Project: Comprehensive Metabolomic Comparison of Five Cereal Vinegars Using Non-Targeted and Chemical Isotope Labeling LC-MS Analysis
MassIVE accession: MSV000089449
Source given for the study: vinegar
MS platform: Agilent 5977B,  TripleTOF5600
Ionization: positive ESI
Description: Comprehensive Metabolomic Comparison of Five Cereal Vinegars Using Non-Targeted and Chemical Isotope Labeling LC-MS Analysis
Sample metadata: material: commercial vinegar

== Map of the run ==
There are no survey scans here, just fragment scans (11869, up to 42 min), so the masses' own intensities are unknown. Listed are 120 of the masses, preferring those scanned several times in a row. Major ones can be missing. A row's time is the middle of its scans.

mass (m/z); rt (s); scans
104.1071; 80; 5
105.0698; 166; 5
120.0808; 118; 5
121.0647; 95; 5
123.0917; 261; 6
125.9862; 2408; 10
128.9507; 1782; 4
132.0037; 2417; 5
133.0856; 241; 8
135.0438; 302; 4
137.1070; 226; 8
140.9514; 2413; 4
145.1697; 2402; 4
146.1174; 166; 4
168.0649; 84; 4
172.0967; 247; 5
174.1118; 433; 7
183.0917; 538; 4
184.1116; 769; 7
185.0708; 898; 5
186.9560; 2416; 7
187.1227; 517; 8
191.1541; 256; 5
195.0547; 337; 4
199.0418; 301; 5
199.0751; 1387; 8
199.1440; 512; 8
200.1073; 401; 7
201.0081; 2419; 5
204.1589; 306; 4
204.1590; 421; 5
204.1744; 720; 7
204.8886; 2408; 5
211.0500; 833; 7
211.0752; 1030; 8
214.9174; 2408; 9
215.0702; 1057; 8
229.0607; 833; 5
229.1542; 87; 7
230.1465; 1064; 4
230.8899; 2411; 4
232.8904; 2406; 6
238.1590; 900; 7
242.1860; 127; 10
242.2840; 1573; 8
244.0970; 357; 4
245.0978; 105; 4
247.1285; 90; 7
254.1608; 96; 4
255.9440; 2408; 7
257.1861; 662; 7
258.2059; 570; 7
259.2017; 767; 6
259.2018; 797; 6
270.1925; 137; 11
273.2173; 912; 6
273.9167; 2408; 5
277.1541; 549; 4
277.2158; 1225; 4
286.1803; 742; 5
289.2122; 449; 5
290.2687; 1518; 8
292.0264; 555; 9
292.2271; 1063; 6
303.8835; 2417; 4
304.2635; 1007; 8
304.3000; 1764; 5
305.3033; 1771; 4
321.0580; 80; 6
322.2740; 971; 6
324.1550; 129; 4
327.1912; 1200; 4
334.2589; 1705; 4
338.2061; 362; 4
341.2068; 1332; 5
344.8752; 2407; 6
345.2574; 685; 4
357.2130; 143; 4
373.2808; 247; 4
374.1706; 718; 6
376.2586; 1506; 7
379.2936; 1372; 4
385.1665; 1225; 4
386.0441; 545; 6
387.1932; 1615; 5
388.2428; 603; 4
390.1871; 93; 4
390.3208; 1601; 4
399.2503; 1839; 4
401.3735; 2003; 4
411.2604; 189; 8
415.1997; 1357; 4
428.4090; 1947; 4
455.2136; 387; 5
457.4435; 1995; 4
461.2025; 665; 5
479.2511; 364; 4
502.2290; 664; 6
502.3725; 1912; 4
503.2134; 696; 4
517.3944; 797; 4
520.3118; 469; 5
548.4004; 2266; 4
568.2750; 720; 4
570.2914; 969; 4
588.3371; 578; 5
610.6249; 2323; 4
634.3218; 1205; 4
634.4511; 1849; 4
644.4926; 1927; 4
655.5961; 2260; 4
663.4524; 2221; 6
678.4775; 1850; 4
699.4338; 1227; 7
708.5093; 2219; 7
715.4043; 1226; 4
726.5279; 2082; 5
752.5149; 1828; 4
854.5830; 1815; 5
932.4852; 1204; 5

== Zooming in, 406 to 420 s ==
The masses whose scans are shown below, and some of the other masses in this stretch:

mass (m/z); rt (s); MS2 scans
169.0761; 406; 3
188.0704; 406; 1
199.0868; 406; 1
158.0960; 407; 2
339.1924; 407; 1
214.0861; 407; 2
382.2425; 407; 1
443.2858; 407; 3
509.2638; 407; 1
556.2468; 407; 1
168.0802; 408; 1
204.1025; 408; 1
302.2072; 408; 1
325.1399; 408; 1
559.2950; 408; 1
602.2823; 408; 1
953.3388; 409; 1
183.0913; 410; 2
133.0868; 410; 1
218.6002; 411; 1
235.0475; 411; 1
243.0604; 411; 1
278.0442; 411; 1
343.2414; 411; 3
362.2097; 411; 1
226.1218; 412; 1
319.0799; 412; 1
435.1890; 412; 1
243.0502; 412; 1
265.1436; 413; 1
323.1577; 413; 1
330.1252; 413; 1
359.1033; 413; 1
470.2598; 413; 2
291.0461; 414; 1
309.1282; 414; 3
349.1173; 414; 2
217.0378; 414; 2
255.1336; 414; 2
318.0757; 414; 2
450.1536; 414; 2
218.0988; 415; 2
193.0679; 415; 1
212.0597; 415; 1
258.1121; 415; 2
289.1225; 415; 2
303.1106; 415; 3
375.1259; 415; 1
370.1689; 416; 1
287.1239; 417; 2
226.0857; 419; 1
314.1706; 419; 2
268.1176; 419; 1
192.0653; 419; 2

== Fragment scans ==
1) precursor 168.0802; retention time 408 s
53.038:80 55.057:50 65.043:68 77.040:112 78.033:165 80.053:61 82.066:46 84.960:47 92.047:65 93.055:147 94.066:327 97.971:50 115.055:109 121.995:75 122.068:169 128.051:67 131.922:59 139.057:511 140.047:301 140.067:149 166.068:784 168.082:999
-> C12H10N+; most likely C12H9N as [M+H]+. No structure assigned.

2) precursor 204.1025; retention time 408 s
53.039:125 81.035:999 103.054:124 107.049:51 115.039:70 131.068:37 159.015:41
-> Ion formula C12H14NO2+; adduct and structure open.
Peak formulas, by exact mass:
- 53.039 C4H5+
- 81.035 C5H5O+
- 103.054 C8H7+
- 107.049 C7H7O+ (loss of C5H7NO)

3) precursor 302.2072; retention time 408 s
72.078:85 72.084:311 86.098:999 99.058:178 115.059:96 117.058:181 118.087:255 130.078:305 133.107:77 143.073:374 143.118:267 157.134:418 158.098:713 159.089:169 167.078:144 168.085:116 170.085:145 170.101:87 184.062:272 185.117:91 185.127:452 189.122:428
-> Fragments with one fitting formula: 157.134 C8H17N2O+, 118.087 C5H12NO2+.

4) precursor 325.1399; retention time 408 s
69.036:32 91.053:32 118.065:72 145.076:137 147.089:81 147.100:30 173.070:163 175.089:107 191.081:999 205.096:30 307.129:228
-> [M+H]+ of C15H20N2O6, probably Quinoxalinedione + 2Methyl +, Cc1cc2[nH]c(=O)c(=O)n(CC(O)C(O)C(O)CO)c2cc1C.
Peak formulas, by exact mass:
- 118.065 C8H8N+
- 145.076 C9H9N2+
- 173.070 C10H9N2O+
- 191.081 C10H11N2O2+ (piece *n1c(=O)c(=O)[nH]c2cc(C)c(C)cc21)
- 307.129 C15H19N2O5+ (loss of H2O)
Possible structures for C15H20N2O6 [M+H]+ (probability):
- Quinoxalinedione + 2Methyl +, Cc1cc2[nH]c(=O)c(=O)n(CC(O)C(O)C(O)CO)c2cc1C 0.76
- Cc1cc2[nH]c(=O)c(=O)[nH]c2c(CC(O)C(O)C(O)CO)c1C 0.05
- something else 0.19

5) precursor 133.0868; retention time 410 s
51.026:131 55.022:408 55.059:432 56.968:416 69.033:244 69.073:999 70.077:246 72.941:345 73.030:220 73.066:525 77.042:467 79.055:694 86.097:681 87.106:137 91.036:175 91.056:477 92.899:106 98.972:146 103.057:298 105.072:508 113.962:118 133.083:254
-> Losses from the precursor: 3 H2O to 79.055, C2H4O2 to 73.066. Fragments with one fitting formula: 73.066 C4H9O+.

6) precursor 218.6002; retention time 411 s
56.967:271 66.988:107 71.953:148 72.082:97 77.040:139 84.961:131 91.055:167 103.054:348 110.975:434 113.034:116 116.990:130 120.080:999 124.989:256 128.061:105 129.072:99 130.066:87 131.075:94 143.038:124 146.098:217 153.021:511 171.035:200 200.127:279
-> Unknown.

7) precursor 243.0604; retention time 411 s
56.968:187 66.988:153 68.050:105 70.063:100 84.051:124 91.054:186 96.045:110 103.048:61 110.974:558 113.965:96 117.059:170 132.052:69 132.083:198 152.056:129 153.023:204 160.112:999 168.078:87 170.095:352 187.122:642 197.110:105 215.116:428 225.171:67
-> Fragments with one fitting formula: 91.054 C7H7+, 68.050 C4H6N+.

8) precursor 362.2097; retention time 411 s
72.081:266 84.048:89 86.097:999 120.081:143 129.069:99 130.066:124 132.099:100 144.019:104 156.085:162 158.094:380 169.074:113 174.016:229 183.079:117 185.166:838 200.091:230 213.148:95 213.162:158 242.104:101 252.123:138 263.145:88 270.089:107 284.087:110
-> Fragments with one fitting formula: 130.066 C9H8N+, 120.081 C8H10N+, 86.097 C5H12N+, 72.081 C4H10N+. Ranked ion formulas (unconfirmed): C16H32N3O4S+ 0.08.

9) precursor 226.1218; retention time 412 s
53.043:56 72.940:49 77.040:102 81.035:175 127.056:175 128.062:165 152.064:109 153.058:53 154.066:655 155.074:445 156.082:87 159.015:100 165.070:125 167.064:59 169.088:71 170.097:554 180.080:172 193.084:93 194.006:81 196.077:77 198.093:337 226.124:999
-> Ion formula C15H16NO+; adduct and structure open.
Peak formulas, by exact mass:
- 77.040 C6H5+
- 154.066 C11H8N+ (loss of C4H8O)
- 156.082 C11H10N+ (loss of C4H6O)
- 165.070 C13H9+ (loss of C2H7NO)
- 170.097 C12H12N+ (loss of C3H4O)
- 180.080 C13H10N+ (loss of C2H6O)
- 196.077 C13H10NO+ (loss of C2H6)
- 226.124 C15H16NO+ (precursor)

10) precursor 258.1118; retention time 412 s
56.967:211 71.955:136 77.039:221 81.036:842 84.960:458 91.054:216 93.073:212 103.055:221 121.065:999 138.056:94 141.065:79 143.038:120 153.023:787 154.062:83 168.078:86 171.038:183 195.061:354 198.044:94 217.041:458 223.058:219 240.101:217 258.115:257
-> Losses from the precursor: H2O to 240.101. Fragments with one fitting formula: 138.056 C7H8NO2+, 103.055 C8H7+, 77.039 C6H5+.

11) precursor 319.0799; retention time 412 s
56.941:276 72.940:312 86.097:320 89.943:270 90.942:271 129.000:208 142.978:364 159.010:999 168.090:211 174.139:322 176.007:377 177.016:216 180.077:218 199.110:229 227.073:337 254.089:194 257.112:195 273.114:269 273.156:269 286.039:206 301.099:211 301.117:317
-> Fragments with one fitting formula: 86.097 C5H12N+.

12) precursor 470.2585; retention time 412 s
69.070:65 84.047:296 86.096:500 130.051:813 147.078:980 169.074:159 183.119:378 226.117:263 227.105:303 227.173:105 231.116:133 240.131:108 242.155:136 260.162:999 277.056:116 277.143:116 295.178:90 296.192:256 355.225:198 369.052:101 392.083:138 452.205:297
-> C21H36N5O7+; most likely C21H35N5O7 as [M+H]+. No structure assigned. A better scan would help confirm this.
Peak formulas, by exact mass:
- 69.070 C5H9+
- 86.096 C5H12N+
- 130.051 C5H8NO3+
- 226.117 C10H16N3O3+
- 231.116 C18H15+
- 240.131 C6H18N5O5+
- 242.155 C16H20NO+
- 260.162 C11H22N3O4+
- 277.143 C16H21O4+
- 296.192 C10H26N5O5+
- 355.225 C18H31N2O5+

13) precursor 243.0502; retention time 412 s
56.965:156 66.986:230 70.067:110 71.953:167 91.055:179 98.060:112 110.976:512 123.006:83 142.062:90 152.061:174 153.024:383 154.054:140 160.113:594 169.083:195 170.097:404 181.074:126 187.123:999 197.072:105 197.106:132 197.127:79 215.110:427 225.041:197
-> Losses from the precursor: H2O to 225.041.

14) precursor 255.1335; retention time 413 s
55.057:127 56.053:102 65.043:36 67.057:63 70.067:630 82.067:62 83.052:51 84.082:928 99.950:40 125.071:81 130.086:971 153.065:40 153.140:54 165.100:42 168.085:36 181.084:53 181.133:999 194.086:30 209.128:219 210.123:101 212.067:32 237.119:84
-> C12H19N2O4+; most likely C12H18N2O4 as [M+H]+. No structure assigned. Likely class: Carboxylic acids and derivatives.
Peak formulas, by exact mass:
- 84.082 C5H10N+
- 125.071 C6H9N2O+
- 130.086 C6H12NO2+
- 153.140 C9H17N2+
- 181.133 C10H17N2O+ (loss of C2H2O3)
- 209.128 C11H17N2O2+ (loss of CH2O2)

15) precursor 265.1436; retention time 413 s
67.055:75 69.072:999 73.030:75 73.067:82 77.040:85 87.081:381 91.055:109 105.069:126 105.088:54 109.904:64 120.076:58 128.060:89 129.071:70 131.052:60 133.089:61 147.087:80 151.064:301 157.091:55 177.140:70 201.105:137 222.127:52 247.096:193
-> C15H21O4+; most likely C15H20O4 as [M+H]+. No structure assigned. Much of the strong signal is not assigned to this ion.

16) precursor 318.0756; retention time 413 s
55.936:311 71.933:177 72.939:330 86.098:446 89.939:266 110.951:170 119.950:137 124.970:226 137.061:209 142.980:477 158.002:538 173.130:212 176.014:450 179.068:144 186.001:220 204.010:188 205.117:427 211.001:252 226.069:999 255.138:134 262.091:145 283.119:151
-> Fragments with one fitting formula: 86.098 C5H12N+.

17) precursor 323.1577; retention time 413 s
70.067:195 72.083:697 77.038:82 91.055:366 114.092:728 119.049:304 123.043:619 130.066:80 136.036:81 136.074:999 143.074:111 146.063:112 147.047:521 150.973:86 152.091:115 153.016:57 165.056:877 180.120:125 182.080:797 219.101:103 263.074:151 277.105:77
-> C16H23N2O5+; most likely C16H22N2O5 as [M+H]+. No structure assigned. Likely class: Carboxylic acids and derivatives.
Peak formulas, by exact mass:
- 77.038 C6H5+
- 91.055 C7H7+
- 114.092 C6H12NO+
- 119.049 C8H7O+
- 123.043 C7H7O2+
- 130.066 C9H8N+
- 152.091 C5H14NO4+
- 165.056 C9H9O3+
- 182.080 C9H12NO3+
- 219.101 C13H15O3+
- 277.105 C15H17O5+ (loss of CH6N2)
Possible structures for C16H22N2O5 [M+H]+ (probability):
- CC(=O)NC(C(=O)NC(Cc1ccc(O)cc1)C(=O)O)C(C)C (in silico) 0.12
- something else 0.88

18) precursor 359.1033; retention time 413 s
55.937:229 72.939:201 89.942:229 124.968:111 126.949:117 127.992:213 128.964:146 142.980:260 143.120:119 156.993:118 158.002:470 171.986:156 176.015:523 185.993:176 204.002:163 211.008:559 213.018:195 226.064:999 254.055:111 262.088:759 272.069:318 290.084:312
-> Reads as iron adduct ion (FeC14H25NO6+).

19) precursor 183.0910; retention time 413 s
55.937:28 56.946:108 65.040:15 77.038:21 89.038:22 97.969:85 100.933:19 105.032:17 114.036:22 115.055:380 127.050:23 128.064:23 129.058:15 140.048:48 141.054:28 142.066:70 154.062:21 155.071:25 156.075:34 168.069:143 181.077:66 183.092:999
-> C12H11N2+; most likely C12H10N2 as [M+H]+. No structure assigned.
Peak formulas, by exact mass:
- 77.038 C6H5+
- 89.038 C7H5+ (loss of C5H6N2)
- 115.055 C9H7+ (loss of C3H4N2)
- 142.066 C10H8N+ (loss of C2H3N)
- 183.092 C12H11N2+ (precursor)
Possible structures for C12H10N2 [M+H]+ (probability):
- Harman, Cc1nccc2c1[nH]c1ccccc12 0.31
- something else 0.69

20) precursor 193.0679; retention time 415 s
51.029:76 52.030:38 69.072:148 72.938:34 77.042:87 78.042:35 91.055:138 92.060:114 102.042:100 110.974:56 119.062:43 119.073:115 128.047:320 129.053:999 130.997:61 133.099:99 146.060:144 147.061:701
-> Ion formula C10H10NO3+; adduct and structure open. What was isolated is the M+1 isotope of that ion.

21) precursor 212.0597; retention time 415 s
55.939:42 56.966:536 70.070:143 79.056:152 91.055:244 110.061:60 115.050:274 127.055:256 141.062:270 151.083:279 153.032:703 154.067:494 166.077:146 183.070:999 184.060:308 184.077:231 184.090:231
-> Fragments with one fitting formula: 110.061 C6H8NO+, 91.055 C7H7+.

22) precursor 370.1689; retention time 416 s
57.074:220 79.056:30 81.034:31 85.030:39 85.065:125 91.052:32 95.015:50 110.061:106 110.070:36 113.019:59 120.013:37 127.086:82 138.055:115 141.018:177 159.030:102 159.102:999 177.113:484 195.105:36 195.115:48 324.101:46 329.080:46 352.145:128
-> C14H28NO10+; most likely C14H24O10 as [M+NH4]+. No structure assigned.
Peak formulas, by exact mass:
- 85.065 C5H9O+
- 141.018 C6H5O4+
- 159.030 C6H7O5+
- 159.102 C8H15O3+
- 177.113 C8H17O4+

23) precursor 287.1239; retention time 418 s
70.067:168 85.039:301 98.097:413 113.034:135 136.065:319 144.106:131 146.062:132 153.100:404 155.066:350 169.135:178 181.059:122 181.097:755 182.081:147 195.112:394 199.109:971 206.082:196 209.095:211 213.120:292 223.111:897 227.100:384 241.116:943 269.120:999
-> Comes out with scan 15, and the two masses fit one molecule, C15H20O4, as [M+H]+ there and [M+Na]+ here. From this scan alone: Fragments with one fitting formula: 169.135 C9H17N2O+, 113.034 C4H5N2O2+, 98.097 C6H12N+, 85.039 C3H5N2O+.

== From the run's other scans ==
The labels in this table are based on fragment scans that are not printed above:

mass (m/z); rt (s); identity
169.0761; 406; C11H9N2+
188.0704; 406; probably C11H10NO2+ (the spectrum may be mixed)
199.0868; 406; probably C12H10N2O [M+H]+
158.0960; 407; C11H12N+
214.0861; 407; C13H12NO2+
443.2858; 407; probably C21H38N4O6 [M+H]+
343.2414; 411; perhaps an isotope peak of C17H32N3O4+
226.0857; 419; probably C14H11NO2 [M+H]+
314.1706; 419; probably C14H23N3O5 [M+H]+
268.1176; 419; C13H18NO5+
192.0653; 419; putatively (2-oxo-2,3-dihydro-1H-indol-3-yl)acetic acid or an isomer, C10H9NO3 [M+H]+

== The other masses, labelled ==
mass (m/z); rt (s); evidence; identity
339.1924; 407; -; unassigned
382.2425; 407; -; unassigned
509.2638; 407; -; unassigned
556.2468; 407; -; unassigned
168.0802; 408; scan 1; probably C12H9N [M+H]+
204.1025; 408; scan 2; C12H14NO2+
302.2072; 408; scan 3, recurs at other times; unassigned (perhaps background, or a peak's tail)
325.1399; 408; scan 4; likely Quinoxalinedione + 2Methyl +, C15H20N2O6 [M+H]+
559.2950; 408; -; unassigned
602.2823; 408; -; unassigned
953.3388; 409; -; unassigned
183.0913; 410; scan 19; probably C12H10N2 [M+H]+
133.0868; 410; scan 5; unassigned
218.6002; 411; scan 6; unassigned
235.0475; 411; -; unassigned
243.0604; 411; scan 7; unassigned
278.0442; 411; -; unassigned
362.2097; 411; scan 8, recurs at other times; unassigned (perhaps background, or a peak's tail)
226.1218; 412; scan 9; C15H16NO+
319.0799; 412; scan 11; unassigned
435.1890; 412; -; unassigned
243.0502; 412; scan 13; unassigned
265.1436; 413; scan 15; probably C15H20O4 [M+H]+ (the spectrum may be mixed)
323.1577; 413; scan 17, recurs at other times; probably C16H22N2O5 [M+H]+ (perhaps background, or a peak's tail)
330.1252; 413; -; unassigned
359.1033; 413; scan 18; probably an iron adduct ion
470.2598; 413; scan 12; probably C21H35N5O7 [M+H]+
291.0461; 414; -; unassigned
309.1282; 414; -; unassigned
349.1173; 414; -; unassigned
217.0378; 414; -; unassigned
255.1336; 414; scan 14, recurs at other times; probably C12H18N2O4 [M+H]+ (perhaps background, or a peak's tail)
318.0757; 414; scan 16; unassigned
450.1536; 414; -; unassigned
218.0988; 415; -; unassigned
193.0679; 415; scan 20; perhaps an isotope peak of C10H10NO3+
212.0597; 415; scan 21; unassigned
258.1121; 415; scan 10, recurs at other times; unassigned (perhaps background, or a peak's tail)
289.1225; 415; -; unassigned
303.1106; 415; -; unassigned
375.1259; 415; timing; probably [M+Na]+ of the molecule that gives 370.1689 (C14H24O10)
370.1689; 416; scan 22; probably C14H24O10 [M+NH4]+
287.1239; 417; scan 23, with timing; probably [M+Na]+ of the molecule that gives 265.1436 (C15H20O4)

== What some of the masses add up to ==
- At 413 s, 2 masses probably come from one molecule, C15H20O4: 265.1436 [M+H]+ and 287.1239 [M+Na]+.
- At 416 s, 2 masses probably come from one molecule, C14H24O10: 370.1689 [M+NH4]+ and 375.1259 [M+Na]+.